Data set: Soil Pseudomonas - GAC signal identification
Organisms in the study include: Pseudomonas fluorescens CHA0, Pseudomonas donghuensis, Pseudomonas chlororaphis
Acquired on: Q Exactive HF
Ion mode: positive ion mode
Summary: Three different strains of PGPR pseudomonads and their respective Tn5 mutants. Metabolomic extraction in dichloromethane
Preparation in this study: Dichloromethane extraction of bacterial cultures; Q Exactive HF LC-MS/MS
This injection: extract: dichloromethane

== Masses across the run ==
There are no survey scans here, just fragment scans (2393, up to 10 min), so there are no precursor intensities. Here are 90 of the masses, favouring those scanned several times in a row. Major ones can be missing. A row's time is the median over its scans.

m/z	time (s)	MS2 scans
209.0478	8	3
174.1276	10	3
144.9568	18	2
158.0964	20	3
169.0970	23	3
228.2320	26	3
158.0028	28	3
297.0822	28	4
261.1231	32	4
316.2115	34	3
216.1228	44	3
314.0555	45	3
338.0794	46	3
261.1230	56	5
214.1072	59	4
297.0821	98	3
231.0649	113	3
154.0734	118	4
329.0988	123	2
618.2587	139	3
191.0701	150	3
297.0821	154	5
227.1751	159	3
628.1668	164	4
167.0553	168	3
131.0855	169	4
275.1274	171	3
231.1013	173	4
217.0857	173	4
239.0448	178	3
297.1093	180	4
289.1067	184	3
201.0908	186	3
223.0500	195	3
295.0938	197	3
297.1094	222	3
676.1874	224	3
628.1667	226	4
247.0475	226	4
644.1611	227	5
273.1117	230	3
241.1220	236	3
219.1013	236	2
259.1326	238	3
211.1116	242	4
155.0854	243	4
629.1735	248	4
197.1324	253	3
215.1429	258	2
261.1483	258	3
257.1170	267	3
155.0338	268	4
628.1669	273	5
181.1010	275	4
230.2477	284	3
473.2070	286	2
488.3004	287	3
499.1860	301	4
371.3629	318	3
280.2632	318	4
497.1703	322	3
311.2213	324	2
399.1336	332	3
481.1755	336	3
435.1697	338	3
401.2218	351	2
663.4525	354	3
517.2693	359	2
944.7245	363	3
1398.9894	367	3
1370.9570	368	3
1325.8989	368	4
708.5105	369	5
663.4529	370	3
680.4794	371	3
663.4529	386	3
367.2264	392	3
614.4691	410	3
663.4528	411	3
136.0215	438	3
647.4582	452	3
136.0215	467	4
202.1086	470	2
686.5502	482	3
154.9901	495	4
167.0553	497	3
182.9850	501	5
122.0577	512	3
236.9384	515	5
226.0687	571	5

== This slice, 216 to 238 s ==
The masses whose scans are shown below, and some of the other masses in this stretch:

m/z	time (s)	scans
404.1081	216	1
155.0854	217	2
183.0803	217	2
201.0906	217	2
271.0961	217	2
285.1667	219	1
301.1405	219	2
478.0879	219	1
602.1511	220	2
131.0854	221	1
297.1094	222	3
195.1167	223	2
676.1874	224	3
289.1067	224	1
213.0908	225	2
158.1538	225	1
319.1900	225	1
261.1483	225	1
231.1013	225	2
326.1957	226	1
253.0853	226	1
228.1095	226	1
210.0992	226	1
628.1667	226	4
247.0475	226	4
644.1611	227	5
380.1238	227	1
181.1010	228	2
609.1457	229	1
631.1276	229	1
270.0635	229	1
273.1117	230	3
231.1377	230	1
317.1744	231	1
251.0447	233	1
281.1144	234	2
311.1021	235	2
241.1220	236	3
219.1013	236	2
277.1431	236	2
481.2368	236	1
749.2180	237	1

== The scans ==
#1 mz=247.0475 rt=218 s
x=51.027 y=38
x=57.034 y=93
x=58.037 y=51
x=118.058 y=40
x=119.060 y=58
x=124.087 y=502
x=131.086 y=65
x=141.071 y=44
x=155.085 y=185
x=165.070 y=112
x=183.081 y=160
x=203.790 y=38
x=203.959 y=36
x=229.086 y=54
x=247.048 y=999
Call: Best ion formula, uncertain: C13H8N2NaO2+. This ion alone may not settle the call.

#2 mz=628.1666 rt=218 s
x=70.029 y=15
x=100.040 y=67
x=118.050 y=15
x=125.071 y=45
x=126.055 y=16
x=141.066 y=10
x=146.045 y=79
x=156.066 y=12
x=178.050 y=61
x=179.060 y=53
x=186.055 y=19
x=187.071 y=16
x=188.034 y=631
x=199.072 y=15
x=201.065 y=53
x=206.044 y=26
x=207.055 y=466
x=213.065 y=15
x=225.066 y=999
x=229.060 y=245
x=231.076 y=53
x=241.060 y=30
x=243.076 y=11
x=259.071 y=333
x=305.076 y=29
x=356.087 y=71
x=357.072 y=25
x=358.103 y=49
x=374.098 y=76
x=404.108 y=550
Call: Best ion formula, uncertain: C31H26N5O10+.
Fragment ions:
m/z 358.103 C17H16N3O6+
m/z 259.071 C13H11N2O4+
m/z 231.076 C12H11N2O3+
m/z 229.060 C12H9N2O3+
m/z 225.066 C13H9N2O2+
m/z 207.055 C13H7N2O+
m/z 201.065 C11H9N2O2+
m/z 188.034 C10H6NO3+
m/z 179.060 C12H7N2+
m/z 178.050 C9H8NO3+
m/z 146.045 C5H8NO4+
m/z 125.071 C6H9N2O+
m/z 100.040 C4H6NO2+

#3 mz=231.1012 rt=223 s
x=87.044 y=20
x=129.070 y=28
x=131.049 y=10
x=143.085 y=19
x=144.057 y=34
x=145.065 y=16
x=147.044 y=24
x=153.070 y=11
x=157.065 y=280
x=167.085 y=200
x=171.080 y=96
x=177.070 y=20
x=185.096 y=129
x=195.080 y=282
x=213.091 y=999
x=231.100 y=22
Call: Likely formula C14H14O3 ([M+H]+, ion C14H15O3+).
Fragment ions:
m/z 231.100 C14H15O3+ (precursor)
m/z 213.091 C14H13O2+ loss of H2O
m/z 195.080 C14H11O+ loss of 2 H2O
m/z 185.096 C13H13O+ loss of CH2O2
m/z 171.080 C12H11O+ loss of C2H4O2
m/z 167.085 C13H11+ loss of CH2O2 + H2O
m/z 157.065 C11H9O+ loss of C3H6O2
Ranked candidates for C14H14O3 [M+H]+:
4-(1-hydroxynaphthalen-2-yl)butanoic acid, O=C(O)CCCc1ccc2ccccc2c1O, p=0.11
4-naphthalen-1-yloxybutanoic acid, O=C(O)CCCOc1cccc2ccccc12, p=0.04
4-(4-hydroxynaphthalen-1-yl)butanoic acid, O=C(O)CCCc1ccc(O)c2ccccc12, p=0.03
none of these, p=0.82

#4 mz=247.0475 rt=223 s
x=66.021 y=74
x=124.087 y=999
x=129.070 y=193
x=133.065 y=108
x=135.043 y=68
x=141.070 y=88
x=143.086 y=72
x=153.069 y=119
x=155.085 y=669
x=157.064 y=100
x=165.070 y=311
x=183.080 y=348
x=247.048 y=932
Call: Best ion formula, uncertain: C13H8N2NaO2+. This ion alone may not settle the call.

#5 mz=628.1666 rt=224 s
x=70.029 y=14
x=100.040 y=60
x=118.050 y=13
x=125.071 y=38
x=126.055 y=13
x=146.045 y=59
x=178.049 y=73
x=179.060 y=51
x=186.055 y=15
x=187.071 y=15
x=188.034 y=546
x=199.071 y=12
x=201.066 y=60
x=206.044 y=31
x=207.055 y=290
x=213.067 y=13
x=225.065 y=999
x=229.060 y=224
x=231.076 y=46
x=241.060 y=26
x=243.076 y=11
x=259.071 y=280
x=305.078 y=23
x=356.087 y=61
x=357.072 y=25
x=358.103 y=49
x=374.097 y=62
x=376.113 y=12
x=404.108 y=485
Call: Best ion formula, uncertain: C31H26N5O10+.
Fragment ions:
m/z 259.071 C13H11N2O4+
m/z 231.076 C12H11N2O3+
m/z 229.060 C12H9N2O3+
m/z 225.065 C13H9N2O2+
m/z 207.055 C13H7N2O+
m/z 201.066 C11H9N2O2+
m/z 188.034 C10H6NO3+
m/z 179.060 C12H7N2+
m/z 178.049 C9H8NO3+
m/z 146.045 C5H8NO4+
m/z 100.040 C4H6NO2+

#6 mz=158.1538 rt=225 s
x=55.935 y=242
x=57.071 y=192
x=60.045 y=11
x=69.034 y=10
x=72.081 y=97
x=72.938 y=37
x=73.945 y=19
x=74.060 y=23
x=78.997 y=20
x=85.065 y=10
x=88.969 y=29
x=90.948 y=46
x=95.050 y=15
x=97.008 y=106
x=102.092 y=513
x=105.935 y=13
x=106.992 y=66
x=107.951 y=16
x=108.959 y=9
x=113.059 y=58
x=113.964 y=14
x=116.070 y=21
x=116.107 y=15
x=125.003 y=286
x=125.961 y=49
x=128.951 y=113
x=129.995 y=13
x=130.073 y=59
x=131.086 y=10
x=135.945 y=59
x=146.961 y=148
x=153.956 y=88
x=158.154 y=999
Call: Likely formula C9H19NO ([M+H]+, ion C9H20NO+).

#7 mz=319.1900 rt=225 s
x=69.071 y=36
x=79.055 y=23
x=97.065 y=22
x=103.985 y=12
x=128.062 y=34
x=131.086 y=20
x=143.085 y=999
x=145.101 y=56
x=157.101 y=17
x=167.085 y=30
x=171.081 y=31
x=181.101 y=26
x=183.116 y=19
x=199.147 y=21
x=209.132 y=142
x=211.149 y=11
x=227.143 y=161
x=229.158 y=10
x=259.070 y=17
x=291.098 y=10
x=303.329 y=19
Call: Composition C19H27O4+; not identified further.
Fragment ions:
m/z 227.143 C16H19O+ loss of C3H8O3
m/z 209.132 C16H17+
m/z 145.101 C11H13+ loss of C8H14O4
m/z 143.085 C11H11+ loss of C8H16O4

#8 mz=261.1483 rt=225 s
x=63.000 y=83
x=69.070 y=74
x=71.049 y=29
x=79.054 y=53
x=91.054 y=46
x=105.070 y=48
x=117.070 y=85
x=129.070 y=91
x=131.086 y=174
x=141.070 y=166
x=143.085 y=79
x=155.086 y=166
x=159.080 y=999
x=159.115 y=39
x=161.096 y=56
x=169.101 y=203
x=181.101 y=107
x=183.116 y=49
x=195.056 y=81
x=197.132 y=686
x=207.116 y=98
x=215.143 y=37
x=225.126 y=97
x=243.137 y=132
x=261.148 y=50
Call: Composition C16H21O3+; not identified further.
Fragment ions:
m/z 261.148 C16H21O3+ (precursor)
m/z 207.116 C16H15+ loss of 3 H2O
m/z 197.132 C15H17+ loss of CH2O2 + H2O
m/z 183.116 C14H15+ loss of C2H6O3
m/z 181.101 C14H13+
m/z 169.101 C13H13+ loss of C3H8O3
m/z 161.096 C11H13O+ loss of C5H8O2
m/z 159.080 C11H11O+ loss of C5H10O2
m/z 155.086 C12H11+ loss of C4H10O3
m/z 143.085 C11H11+ loss of C5H10O3
m/z 141.070 C11H9+ loss of C5H12O3
m/z 131.086 C10H11+ loss of C6H10O3
m/z 129.070 C10H9+ loss of C6H12O3
m/z 117.070 C9H9+ loss of C7H12O3
m/z 105.070 C8H9+ loss of C8H12O3
m/z 91.054 C7H7+ loss of C9H14O3
m/z 79.054 C6H7+ loss of C10H14O3
m/z 69.070 C5H9+ loss of C11H12O3

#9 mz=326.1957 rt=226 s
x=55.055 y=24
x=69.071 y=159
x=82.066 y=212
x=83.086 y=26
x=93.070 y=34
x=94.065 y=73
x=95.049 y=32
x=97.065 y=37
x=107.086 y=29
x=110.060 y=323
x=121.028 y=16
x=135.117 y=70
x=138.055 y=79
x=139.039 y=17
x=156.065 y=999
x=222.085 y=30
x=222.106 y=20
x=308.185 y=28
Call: Composition C17H28NO5+; not identified further.
Fragment ions:
m/z 156.065 C7H10NO3+ loss of C10H18O2
m/z 138.055 C7H8NO2+ loss of C10H20O3
m/z 135.117 C10H15+ loss of C7H13NO5
m/z 110.060 C6H8NO+
m/z 94.065 C6H8N+
m/z 82.066 C5H8N+
m/z 69.071 C5H9+

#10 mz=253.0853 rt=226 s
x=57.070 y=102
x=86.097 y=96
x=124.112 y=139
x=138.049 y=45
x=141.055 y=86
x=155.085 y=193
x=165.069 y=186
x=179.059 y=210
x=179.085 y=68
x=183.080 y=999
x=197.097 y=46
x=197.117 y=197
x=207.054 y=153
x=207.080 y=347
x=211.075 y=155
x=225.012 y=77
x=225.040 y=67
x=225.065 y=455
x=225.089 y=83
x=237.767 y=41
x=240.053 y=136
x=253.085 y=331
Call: Best ion formula, uncertain: C16H13O3+.

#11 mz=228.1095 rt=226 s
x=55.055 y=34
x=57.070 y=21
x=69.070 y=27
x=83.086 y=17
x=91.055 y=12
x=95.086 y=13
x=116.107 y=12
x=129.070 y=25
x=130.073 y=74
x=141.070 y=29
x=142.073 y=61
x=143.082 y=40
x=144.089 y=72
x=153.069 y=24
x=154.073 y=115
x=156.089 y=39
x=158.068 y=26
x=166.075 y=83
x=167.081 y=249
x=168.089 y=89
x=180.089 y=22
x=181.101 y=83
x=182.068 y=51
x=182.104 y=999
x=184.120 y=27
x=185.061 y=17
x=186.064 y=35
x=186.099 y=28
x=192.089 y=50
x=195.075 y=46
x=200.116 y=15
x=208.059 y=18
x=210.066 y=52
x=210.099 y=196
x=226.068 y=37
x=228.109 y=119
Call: Likely formula C8H13N5O3 ([M+H]+, ion C8H14N5O3+).
Fragment ions:
m/z 228.109 C8H14N5O3+ (precursor)
m/z 210.099 C8H12N5O2+ loss of H2O
m/z 192.089 C8H10N5O+ loss of 2 H2O
m/z 182.104 C7H12N5O+ loss of CH2O2
m/z 182.068 C6H8N5O2+ loss of C2H6O
m/z 168.089 C6H10N5O+ loss of C2H4O2
m/z 154.073 C5H8N5O+ loss of C3H6O2
m/z 143.082 C6H11N2O2+ loss of C2H3N3O

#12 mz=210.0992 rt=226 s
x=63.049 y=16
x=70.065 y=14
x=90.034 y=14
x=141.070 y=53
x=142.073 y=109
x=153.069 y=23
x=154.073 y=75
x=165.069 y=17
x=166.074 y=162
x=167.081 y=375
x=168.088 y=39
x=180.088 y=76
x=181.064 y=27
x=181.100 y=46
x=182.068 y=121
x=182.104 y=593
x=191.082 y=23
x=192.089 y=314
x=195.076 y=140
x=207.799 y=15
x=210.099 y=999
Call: Comes out with scan 11, and together they fit one molecule, C8H13N5O3, as [M+H]+ there and [M+H-H2O]+ here. That would make the ion C8H12N5O2+.
Fragment ions:
m/z 210.099 C8H12N5O2+ (precursor)
m/z 195.076 C7H9N5O2+•
m/z 192.089 C8H10N5O+ loss of H2O
m/z 182.104 C7H12N5O+ loss of CO
m/z 182.068 C6H8N5O2+ loss of C2H4
m/z 180.088 C7H10N5O+ loss of CH2O
m/z 168.088 C6H10N5O+ loss of C2H2O
m/z 154.073 C5H8N5O+ loss of C3H4O

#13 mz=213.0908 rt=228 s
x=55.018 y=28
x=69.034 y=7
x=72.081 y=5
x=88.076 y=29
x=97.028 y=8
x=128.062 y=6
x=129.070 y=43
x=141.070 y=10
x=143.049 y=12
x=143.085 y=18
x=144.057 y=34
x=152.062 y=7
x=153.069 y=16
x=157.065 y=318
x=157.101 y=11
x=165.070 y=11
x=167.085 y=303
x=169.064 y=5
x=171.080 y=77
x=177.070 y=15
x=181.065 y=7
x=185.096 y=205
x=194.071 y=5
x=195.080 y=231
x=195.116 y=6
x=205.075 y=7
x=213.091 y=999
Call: Elutes with scan 3, and together they fit one molecule, C14H14O3, as [M+H]+ there and [M+H-H2O]+ here. So this ion is probably C14H13O2+.
Fragment ions:
m/z 213.091 C14H13O2+ (precursor)
m/z 195.080 C14H11O+ loss of H2O
m/z 185.096 C13H13O+ loss of CO
m/z 177.070 C14H9+ loss of 2 H2O
m/z 171.080 C12H11O+ loss of C2H2O
m/z 167.085 C13H11+ loss of CH2O2
m/z 157.065 C11H9O+ loss of C3H4O
m/z 153.069 C12H9+ loss of C2H4O2
m/z 144.057 C10H8O+•
m/z 143.085 C11H11+ loss of C3H2O2
m/z 129.070 C10H9+ loss of C4H4O2
m/z 55.018 C3H3O+ loss of C11H10O

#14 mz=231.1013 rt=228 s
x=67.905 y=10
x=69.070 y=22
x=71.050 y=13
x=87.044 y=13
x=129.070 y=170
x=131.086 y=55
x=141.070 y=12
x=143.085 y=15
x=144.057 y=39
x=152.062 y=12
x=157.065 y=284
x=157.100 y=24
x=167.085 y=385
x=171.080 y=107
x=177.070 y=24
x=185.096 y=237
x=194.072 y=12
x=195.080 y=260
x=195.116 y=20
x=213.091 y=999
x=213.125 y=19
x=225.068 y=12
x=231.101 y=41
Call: Composition C14H15O3+; not identified further.
Fragment ions:
m/z 231.101 C14H15O3+ (precursor)
m/z 213.091 C14H13O2+ loss of H2O
m/z 195.080 C14H11O+ loss of 2 H2O
m/z 185.096 C13H13O+ loss of CH2O2
m/z 171.080 C12H11O+ loss of C2H4O2
m/z 167.085 C13H11+ loss of CH2O2 + H2O
m/z 157.065 C11H9O+ loss of C3H6O2
m/z 131.086 C10H11+ loss of C4H4O3
m/z 129.070 C10H9+ loss of C4H6O3

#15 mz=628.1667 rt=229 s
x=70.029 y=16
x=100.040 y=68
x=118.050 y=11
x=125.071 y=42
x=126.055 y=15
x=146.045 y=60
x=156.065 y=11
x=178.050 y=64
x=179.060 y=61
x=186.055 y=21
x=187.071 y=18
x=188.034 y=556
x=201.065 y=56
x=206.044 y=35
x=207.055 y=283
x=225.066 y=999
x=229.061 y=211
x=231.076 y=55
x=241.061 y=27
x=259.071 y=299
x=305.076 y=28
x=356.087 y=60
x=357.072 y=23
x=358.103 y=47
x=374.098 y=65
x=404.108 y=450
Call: Best ion formula, uncertain: C31H26N5O10+.
Fragment ions:
m/z 358.103 C17H16N3O6+
m/z 259.071 C13H11N2O4+
m/z 231.076 C12H11N2O3+
m/z 229.061 C12H9N2O3+
m/z 225.066 C13H9N2O2+
m/z 207.055 C13H7N2O+
m/z 201.065 C11H9N2O2+
m/z 188.034 C10H6NO3+
m/z 179.060 C12H7N2+
m/z 178.050 C9H8NO3+
m/z 146.045 C5H8NO4+
m/z 125.071 C6H9N2O+
m/z 100.040 C4H6NO2+

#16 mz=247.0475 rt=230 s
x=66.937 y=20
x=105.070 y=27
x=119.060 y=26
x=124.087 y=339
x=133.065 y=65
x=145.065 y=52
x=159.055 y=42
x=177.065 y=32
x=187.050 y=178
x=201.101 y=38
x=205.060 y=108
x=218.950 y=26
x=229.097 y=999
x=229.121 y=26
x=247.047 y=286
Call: Composition C13H8N2NaO2+; not identified further. This ion alone may not settle the call. Some main peaks are unassigned, so the spectrum may be mixed.

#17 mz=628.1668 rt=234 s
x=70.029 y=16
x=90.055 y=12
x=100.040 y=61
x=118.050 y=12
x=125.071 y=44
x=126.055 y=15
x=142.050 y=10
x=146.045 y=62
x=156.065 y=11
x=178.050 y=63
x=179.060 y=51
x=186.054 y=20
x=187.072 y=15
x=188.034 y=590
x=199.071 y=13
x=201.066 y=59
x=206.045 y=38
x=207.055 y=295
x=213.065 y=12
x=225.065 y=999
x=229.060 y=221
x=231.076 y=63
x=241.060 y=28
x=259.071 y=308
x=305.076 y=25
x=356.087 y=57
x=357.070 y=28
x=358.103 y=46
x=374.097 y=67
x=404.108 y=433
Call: Best ion formula, uncertain: C31H26N5O10+.
Fragment ions:
m/z 259.071 C13H11N2O4+
m/z 229.060 C12H9N2O3+
m/z 225.065 C13H9N2O2+
m/z 207.055 C13H7N2O+
m/z 201.066 C11H9N2O2+
m/z 188.034 C10H6NO3+
m/z 179.060 C12H7N2+
m/z 178.050 C9H8NO3+
m/z 146.045 C5H8NO4+
m/z 125.071 C6H9N2O+
m/z 100.040 C4H6NO2+

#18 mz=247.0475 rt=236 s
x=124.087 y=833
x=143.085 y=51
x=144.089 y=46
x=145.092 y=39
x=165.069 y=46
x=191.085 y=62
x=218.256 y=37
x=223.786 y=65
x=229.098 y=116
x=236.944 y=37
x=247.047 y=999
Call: Best ion formula, uncertain: C13H8N2NaO2+. This ion alone may not settle the call.

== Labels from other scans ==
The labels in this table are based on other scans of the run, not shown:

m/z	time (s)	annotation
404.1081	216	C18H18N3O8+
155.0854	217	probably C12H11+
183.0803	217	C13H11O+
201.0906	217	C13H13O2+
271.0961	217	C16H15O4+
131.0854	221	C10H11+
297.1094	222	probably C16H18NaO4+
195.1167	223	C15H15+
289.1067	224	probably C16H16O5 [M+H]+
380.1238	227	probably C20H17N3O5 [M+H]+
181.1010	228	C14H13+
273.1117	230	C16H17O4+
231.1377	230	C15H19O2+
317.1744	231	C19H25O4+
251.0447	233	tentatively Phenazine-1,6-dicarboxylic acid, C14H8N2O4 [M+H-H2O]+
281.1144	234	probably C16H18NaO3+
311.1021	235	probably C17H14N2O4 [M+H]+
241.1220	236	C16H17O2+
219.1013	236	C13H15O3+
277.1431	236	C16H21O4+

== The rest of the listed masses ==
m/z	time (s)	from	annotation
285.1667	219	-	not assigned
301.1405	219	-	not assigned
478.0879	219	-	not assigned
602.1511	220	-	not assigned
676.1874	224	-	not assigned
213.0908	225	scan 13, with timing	probably [M+H-H2O]+ of the molecule that gives 231.1013 (C14H14O3)
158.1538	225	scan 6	probably C9H19NO [M+H]+
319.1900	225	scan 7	C19H27O4+
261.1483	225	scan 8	C16H21O3+
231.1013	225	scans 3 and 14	probably C14H14O3 [M+H]+
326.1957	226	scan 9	C17H28NO5+
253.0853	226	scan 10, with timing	probably [M+H-2H2O]+ of the molecule that gives 289.1067 (C16H16O5)
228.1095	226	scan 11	probably C8H13N5O3 [M+H]+
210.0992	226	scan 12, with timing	probably [M+H-H2O]+ of the molecule that gives 228.1095 (C8H13N5O3)
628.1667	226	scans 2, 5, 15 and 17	tentatively C31H26N5O10+
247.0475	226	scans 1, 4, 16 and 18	tentatively C13H8N2NaO2+
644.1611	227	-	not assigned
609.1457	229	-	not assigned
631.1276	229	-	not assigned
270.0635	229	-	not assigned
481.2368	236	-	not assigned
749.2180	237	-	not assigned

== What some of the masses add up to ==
- At 224 s, 2 masses probably come from one molecule, C16H16O5: 289.1067 [M+H]+ and 253.0853 [M+H-2H2O]+.
- At 225 s, 2 masses probably come from one molecule, C14H14O3: 231.1013 [M+H]+ and 213.0908 [M+H-H2O]+.
- At 226 s, 2 masses probably come from one molecule, C8H13N5O3: 228.1095 [M+H]+ and 210.0992 [M+H-H2O]+.